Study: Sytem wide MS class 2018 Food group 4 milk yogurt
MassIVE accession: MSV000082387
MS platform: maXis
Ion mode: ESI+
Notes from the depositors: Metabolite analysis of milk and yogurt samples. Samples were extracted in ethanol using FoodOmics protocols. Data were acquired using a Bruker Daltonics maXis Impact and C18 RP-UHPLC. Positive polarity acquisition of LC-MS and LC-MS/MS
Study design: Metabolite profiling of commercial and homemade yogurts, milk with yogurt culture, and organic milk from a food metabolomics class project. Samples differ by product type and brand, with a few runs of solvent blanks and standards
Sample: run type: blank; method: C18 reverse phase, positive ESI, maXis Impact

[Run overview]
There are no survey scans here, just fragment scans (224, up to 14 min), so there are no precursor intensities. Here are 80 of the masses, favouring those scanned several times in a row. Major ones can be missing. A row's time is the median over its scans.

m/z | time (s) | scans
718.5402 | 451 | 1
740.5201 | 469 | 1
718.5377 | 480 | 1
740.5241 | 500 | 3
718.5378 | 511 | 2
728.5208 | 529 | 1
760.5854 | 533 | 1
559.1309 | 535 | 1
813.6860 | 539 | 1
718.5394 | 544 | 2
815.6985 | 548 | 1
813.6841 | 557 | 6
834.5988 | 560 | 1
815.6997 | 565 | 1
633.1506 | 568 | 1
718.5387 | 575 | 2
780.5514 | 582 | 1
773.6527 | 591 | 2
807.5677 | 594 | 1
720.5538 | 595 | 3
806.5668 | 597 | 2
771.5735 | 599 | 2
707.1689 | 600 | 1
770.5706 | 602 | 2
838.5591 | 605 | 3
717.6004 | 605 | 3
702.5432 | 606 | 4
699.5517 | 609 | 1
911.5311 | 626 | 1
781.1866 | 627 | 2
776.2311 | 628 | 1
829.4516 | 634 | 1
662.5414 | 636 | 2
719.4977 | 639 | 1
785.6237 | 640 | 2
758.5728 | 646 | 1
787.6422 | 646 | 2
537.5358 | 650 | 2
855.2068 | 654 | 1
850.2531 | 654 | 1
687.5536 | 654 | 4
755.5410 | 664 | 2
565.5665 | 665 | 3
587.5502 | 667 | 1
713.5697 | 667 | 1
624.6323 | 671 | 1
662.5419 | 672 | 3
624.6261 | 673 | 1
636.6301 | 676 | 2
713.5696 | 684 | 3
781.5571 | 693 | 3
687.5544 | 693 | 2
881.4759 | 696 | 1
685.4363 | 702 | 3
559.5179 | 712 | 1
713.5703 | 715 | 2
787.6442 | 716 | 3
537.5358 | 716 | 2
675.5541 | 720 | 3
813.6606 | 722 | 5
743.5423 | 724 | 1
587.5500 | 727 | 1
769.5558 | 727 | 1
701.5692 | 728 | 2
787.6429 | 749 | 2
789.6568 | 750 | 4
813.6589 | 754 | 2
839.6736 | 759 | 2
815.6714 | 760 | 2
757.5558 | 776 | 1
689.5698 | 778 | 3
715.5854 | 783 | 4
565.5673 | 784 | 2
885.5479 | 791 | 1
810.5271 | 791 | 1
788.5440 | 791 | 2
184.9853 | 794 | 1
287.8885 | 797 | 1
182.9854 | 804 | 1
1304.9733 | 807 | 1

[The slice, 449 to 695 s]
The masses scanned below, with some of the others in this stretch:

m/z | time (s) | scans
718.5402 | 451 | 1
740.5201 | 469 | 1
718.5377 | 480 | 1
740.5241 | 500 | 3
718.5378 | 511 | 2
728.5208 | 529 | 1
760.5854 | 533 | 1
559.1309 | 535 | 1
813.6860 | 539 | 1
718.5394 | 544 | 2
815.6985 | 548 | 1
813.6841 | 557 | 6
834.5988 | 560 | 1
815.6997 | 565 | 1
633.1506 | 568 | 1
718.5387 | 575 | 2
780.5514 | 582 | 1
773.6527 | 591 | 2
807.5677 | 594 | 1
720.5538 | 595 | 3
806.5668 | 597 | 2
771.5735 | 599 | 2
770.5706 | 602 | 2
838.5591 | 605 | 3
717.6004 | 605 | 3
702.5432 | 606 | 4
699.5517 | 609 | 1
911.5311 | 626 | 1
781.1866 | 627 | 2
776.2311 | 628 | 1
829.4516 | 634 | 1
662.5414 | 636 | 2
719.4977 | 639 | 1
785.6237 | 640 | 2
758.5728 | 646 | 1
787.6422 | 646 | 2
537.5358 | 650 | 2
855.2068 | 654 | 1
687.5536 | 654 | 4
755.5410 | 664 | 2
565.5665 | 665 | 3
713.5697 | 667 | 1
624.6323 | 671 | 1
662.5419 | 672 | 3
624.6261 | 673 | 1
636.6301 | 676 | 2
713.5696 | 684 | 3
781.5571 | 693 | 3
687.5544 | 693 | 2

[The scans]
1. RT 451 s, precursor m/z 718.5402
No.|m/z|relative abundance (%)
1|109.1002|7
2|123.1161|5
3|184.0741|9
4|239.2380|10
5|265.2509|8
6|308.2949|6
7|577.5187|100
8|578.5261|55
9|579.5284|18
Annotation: Ion formula C39H77NO8P+; adduct and structure open. Class: Glycerophospholipids.
Peak formulas, by exact mass: 578.5261: C33H73NO4P+; 577.5187: C37H69O4+; 308.2949: C20H38NO+; 239.2380: C16H31O+; 123.1161: C9H15+

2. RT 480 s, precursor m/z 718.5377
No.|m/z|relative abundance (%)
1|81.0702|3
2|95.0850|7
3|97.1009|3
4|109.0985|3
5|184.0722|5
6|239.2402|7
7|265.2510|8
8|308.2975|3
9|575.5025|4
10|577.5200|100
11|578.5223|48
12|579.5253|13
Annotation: [M+H]+ of PE 34:1, C39H76NO8P (rule-based lipid annotation).
Peak formulas, by exact mass: 577.5200: C37H69O4+; 95.0850: C7H11+

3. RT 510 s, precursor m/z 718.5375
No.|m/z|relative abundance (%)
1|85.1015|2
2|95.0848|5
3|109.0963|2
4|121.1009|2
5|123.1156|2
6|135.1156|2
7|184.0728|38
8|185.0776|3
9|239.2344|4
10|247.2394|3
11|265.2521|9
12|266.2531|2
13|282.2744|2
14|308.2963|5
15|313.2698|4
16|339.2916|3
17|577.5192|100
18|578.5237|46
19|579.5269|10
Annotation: Ion formula C39H77NO8P+; adduct and structure open. Class: Glycerophospholipids.
Peak formulas, by exact mass: 577.5192: C37H69O4+; 308.2963: C20H38NO+; 265.2521: C18H33O+; 95.0848: C7H11+

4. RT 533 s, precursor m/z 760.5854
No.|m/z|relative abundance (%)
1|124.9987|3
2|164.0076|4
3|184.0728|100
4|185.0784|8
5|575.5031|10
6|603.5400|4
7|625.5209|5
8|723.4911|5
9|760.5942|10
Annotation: PC 34:1, C42H82NO8P, [M+H]+; phosphatidylcholine by its class-specific fragments.
Peak formulas, by exact mass: 760.5942: C42H83NO8P+ precursor; 625.5209: C41H69O4+; 575.5031: C37H67O4+

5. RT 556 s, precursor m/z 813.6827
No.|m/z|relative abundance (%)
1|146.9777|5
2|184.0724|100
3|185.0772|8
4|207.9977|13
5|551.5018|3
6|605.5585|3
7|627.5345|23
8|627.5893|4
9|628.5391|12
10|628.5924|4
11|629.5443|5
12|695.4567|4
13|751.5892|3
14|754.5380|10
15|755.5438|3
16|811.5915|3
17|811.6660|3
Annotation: Likely formula C47H93N2O6P ([M+H]+, ion C47H94N2O6P+). Class: Sphingolipids.

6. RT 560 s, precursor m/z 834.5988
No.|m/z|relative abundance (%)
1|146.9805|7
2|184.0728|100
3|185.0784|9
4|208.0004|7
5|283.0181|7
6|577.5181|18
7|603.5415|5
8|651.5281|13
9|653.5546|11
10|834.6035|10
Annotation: Lipid PC 40:6 (C48H84NO8P, [M+H]+); chains and positions are not fixed.
Peak formulas, by exact mass: 834.6035: C48H85NO8P+ precursor; 653.5546: C46H71NO+•; 577.5181: C37H69O4+; 208.0004: C5H7NO6P+

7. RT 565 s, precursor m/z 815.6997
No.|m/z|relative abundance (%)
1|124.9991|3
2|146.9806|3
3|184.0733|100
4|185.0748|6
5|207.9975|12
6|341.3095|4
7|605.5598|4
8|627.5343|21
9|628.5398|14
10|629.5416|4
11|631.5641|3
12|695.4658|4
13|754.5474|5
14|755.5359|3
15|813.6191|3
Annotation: Lipid SM 42:1;O2 (C47H95N2O6P, [M+H]+); chains and positions are not fixed.
Peak formulas, by exact mass: 605.5598: C38H73N2O3+

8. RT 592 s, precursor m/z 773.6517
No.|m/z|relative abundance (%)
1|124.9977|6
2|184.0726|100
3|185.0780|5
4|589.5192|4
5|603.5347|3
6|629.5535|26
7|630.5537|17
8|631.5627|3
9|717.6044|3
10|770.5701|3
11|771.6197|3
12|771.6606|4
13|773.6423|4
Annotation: Level 3: SM 39:1;O2 | C44H89N2O6P | [M+H]+.
Peak formulas, by exact mass: 124.9977: C4HN2O3+

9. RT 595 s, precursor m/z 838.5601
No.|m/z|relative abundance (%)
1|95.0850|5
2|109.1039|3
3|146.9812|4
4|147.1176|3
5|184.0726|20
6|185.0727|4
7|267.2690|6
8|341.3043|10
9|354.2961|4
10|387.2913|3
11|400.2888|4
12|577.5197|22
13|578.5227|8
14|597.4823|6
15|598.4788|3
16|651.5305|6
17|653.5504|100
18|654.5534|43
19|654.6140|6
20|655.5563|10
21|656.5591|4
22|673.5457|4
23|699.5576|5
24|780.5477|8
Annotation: Likely formula C46H80NO10P ([M+H]+, ion C46H81NO10P+). Class: Glycerophospholipids.
Peak formulas, by exact mass: 699.5576: C44H75O6+; 651.5305: C36H76O7P+; 577.5197: C37H69O4+; 341.3043: C21H41O3+; 267.2690: C18H35O+; 95.0850: C7H11+

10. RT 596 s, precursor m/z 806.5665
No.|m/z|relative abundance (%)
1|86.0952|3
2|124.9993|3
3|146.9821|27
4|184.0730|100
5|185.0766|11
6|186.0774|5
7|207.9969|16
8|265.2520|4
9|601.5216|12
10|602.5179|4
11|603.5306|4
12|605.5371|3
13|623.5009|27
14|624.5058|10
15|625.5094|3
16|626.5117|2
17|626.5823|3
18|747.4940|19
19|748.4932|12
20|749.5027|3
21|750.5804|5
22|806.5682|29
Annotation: Likely formula C46H80NO8P ([M+H]+, ion C46H81NO8P+). Class: Glycerophospholipids.
Peak formulas, by exact mass: 806.5682: C46H81NO8P+ precursor; 750.5804: C44H81NO6P+ (loss of C2O2); 748.4932: C42H71NO8P+ (loss of C4H10); 747.4940: C43H72O8P+ (loss of C3H9N)

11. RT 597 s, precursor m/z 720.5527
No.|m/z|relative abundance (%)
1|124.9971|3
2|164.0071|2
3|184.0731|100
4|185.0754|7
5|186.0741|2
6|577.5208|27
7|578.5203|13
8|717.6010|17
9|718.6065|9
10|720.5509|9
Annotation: PC 31:0, C39H78NO8P, [M+H]+; phosphatidylcholine by its class-specific fragments.
Peak formulas, by exact mass: 720.5509: C39H79NO8P+ precursor; 577.5208: C37H69O4+

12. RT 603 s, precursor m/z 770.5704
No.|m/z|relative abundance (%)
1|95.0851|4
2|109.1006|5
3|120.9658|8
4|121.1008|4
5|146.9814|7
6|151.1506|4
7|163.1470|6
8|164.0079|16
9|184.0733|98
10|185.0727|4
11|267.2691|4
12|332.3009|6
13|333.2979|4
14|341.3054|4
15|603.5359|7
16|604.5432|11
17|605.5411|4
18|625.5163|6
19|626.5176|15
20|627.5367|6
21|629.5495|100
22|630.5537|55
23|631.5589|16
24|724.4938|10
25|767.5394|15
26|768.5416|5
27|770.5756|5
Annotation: Ion formula C43H81NO8P+; adduct and structure open. Class: Glycerophospholipids.
Peak formulas, by exact mass: 770.5756: C43H81NO8P+ precursor; 629.5495: C41H73O4+; 627.5367: C41H71O4+; 603.5359: C39H71O4+; 341.3054: C21H41O3+; 267.2691: C18H35O+; 121.1008: C9H13+; 109.1006: C8H13+; 95.0851: C7H11+

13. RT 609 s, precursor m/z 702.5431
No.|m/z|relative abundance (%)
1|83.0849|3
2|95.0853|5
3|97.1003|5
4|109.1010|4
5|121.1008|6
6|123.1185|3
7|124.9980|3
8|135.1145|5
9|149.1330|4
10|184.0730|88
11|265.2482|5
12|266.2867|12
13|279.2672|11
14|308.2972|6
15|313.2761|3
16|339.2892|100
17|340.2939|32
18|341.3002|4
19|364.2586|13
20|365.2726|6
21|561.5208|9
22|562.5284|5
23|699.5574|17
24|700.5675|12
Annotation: Level 4: C39H77NO7P+.
Peak formulas, by exact mass: 339.2892: C21H39O3+; 279.2672: C19H35O+; 149.1330: C11H17+; 121.1008: C9H13+; 109.1010: C8H13+; 97.1003: C7H13+; 95.0853: C7H11+

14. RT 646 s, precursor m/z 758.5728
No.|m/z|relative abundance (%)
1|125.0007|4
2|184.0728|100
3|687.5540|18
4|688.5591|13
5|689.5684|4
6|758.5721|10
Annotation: Level 3: PC 34:2 | C42H80NO8P | [M+H]+.
Peak formulas, by exact mass: 758.5721: C42H81NO8P+ precursor; 125.0007: C2H6O4P+

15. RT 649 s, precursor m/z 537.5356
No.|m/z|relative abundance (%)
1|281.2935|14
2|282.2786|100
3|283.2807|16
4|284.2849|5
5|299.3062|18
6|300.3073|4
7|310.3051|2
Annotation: Tentatively N-[2-(hexadecanoylamino)ethyl]hexadecanamide, CCCCCCCCCCCCCCCC(=O)NCCNC(=O)CCCCCCCCCCCCCCC or a related isomer (C34H68N2O2, [M+H]+). Class: Fatty Acyls.
Peak formulas, by exact mass: 299.3062: C18H39N2O+; 282.2786: C18H36NO+

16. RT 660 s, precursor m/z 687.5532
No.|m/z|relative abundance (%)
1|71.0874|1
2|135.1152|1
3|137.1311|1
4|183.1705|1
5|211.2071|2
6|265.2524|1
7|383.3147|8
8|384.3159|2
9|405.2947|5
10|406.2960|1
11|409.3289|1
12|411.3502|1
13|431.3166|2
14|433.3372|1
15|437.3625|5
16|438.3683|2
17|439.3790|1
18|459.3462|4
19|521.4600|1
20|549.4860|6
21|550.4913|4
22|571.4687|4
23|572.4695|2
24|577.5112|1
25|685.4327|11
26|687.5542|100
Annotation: Ion formula C41H76NaO6+; adduct and structure open. Class: Glycerolipids.
Peak formulas, by exact mass: 687.5542: C41H76NaO6+ precursor; 571.4687: C35H64NaO4+; 459.3462: C27H48NaO4+; 439.3790: C27H51O4+; 437.3625: C27H49O4+; 409.3289: C23H46NaO4+; 265.2524: C18H33O+

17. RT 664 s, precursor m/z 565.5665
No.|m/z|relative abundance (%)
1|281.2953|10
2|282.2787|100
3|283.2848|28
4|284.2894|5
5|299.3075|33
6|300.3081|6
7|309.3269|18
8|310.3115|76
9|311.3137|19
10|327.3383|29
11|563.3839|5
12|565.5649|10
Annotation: Likely N-[2-(hexadecanoylamino)ethyl]octadecanamide, CCCCCCCCCCCCCCCCCC(=O)NCCNC(=O)CCCCCCCCCCCCCCC or a close isomer (C36H72N2O2, [M+H]+). Class: Fatty Acyls.
Peak formulas, by exact mass: 565.5649: C36H73N2O2+ precursor; 327.3383: C20H43N2O+; 310.3115: C20H40NO+; 309.3269: C20H41N2+; 282.2787: C18H36NO+; 281.2953: C18H37N2+

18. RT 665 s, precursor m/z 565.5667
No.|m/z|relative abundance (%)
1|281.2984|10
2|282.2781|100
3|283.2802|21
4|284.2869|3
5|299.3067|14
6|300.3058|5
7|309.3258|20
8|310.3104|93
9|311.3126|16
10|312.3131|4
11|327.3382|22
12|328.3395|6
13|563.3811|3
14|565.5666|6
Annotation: Likely N-[2-(hexadecanoylamino)ethyl]octadecanamide, CCCCCCCCCCCCCCCCCC(=O)NCCNC(=O)CCCCCCCCCCCCCCC or a close isomer (C36H72N2O2, [M+H]+). Class: Fatty Acyls.
Peak formulas, by exact mass: 565.5666: C36H73N2O2+ precursor; 327.3382: C20H43N2O+; 310.3104: C20H40NO+; 309.3258: C20H41N2+; 299.3067: C18H39N2O+; 282.2781: C18H36NO+

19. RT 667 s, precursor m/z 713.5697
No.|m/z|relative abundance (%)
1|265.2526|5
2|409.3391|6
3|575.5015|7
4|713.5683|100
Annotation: Best ion formula, uncertain: C43H78NaO6+. This scan alone may not settle the call.
Peak formulas, by exact mass: 713.5683: C43H78NaO6+ precursor; 265.2526: C18H33O+

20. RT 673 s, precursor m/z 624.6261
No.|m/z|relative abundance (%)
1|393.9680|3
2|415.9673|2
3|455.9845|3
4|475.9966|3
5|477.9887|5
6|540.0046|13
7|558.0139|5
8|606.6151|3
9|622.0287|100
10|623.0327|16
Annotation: Best ion formula, uncertain: C40H82NO3+. Some main peaks are unassigned, so the spectrum may be mixed.

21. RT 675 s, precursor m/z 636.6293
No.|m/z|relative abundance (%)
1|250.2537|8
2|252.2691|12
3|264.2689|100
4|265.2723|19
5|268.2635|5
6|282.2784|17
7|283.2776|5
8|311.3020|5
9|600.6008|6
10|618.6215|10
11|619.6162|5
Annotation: Lipid: Cer 18:1;O2/23:0 (C41H81NO3, [M+H]+). Double-bond positions are not determined.
Peak formulas, by exact mass: 618.6215: C41H80NO2+ (loss of H2O); 282.2784: C18H36NO+; 268.2635: C17H34NO+; 264.2689: C18H34N+; 252.2691: C17H34N+; 250.2537: C17H32N+

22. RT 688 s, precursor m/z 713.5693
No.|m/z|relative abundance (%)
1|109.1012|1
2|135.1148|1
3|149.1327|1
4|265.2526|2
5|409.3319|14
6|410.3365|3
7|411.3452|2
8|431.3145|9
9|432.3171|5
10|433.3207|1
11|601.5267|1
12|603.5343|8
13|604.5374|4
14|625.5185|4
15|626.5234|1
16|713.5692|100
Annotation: Likely formula C43H78O6 ([M+Na]+, ion C43H78NaO6+). Class: Glycerolipids.
Peak formulas, by exact mass: 713.5692: C43H78NaO6+ precursor; 409.3319: C25H45O4+; 265.2526: C18H33O+; 149.1327: C11H17+; 109.1012: C8H13+

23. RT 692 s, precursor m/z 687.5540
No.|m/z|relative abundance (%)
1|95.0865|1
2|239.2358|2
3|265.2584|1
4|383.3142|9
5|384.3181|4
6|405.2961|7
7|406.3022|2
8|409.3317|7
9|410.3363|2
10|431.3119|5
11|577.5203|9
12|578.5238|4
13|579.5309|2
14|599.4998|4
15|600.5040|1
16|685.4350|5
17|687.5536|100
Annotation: Likely formula C41H76O6 ([M+Na]+, ion C41H76NaO6+). Class: Glycerolipids.
Peak formulas, by exact mass: 687.5536: C41H76NaO6+ precursor; 599.4998: C37H68NaO4+ (loss of C4H8O2); 579.5309: C35H72NaO4+; 577.5203: C37H69O4+; 431.3119: C25H44NaO4+; 409.3317: C25H45O4+; 405.2961: C23H42NaO4+; 95.0865: C7H11+

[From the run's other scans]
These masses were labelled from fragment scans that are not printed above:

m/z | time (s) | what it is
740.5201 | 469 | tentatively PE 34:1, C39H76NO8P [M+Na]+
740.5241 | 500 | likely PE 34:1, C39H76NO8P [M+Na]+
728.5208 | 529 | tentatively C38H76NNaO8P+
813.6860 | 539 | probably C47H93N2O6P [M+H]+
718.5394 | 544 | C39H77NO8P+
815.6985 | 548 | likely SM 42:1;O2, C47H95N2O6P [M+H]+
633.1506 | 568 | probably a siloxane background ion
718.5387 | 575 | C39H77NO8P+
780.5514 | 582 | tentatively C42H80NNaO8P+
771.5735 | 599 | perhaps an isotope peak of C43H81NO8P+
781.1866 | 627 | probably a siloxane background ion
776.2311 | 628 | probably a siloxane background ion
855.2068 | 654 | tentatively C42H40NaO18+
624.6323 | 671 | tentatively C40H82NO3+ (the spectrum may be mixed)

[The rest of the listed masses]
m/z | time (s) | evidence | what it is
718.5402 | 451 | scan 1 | C39H77NO8P+
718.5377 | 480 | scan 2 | PE 34:1, C39H76NO8P [M+H]+
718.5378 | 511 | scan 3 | C39H77NO8P+
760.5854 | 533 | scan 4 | PC 34:1, C42H82NO8P [M+H]+
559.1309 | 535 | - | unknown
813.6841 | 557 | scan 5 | probably C47H93N2O6P [M+H]+
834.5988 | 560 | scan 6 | PC 40:6, C48H84NO8P [M+H]+
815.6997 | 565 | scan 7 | SM 42:1;O2, C47H95N2O6P [M+H]+
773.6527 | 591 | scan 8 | SM 39:1;O2, C44H89N2O6P [M+H]+
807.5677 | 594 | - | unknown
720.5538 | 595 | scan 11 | PC 31:0, C39H78NO8P [M+H]+
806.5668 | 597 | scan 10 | probably C46H80NO8P [M+H]+
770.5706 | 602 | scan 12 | C43H81NO8P+
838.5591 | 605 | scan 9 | probably C46H80NO10P [M+H]+
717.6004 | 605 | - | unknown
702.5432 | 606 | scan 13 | C39H77NO7P+
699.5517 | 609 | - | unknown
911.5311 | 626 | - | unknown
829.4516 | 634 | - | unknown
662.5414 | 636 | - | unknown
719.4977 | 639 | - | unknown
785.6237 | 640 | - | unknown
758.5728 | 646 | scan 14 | PC 34:2, C42H80NO8P [M+H]+
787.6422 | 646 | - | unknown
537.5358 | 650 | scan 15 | tentatively N-[2-(hexadecanoylamino)ethyl]hexadecanamide or an isomer, C34H68N2O2 [M+H]+, usually a lab contaminant
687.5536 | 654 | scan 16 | C41H76NaO6+
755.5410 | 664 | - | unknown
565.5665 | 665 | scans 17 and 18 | likely N-[2-(hexadecanoylamino)ethyl]octadecanamide or an isomer, C36H72N2O2 [M+H]+, usually a lab contaminant
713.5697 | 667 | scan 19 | tentatively C43H78NaO6+
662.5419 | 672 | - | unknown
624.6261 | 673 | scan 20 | tentatively C40H82NO3+ (the spectrum may be mixed)
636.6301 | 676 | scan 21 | Cer 18:1;O2/23:0, C41H81NO3 [M+H]+
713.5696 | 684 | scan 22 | probably C43H78O6 [M+Na]+
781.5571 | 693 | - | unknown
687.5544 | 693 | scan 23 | probably C41H76O6 [M+Na]+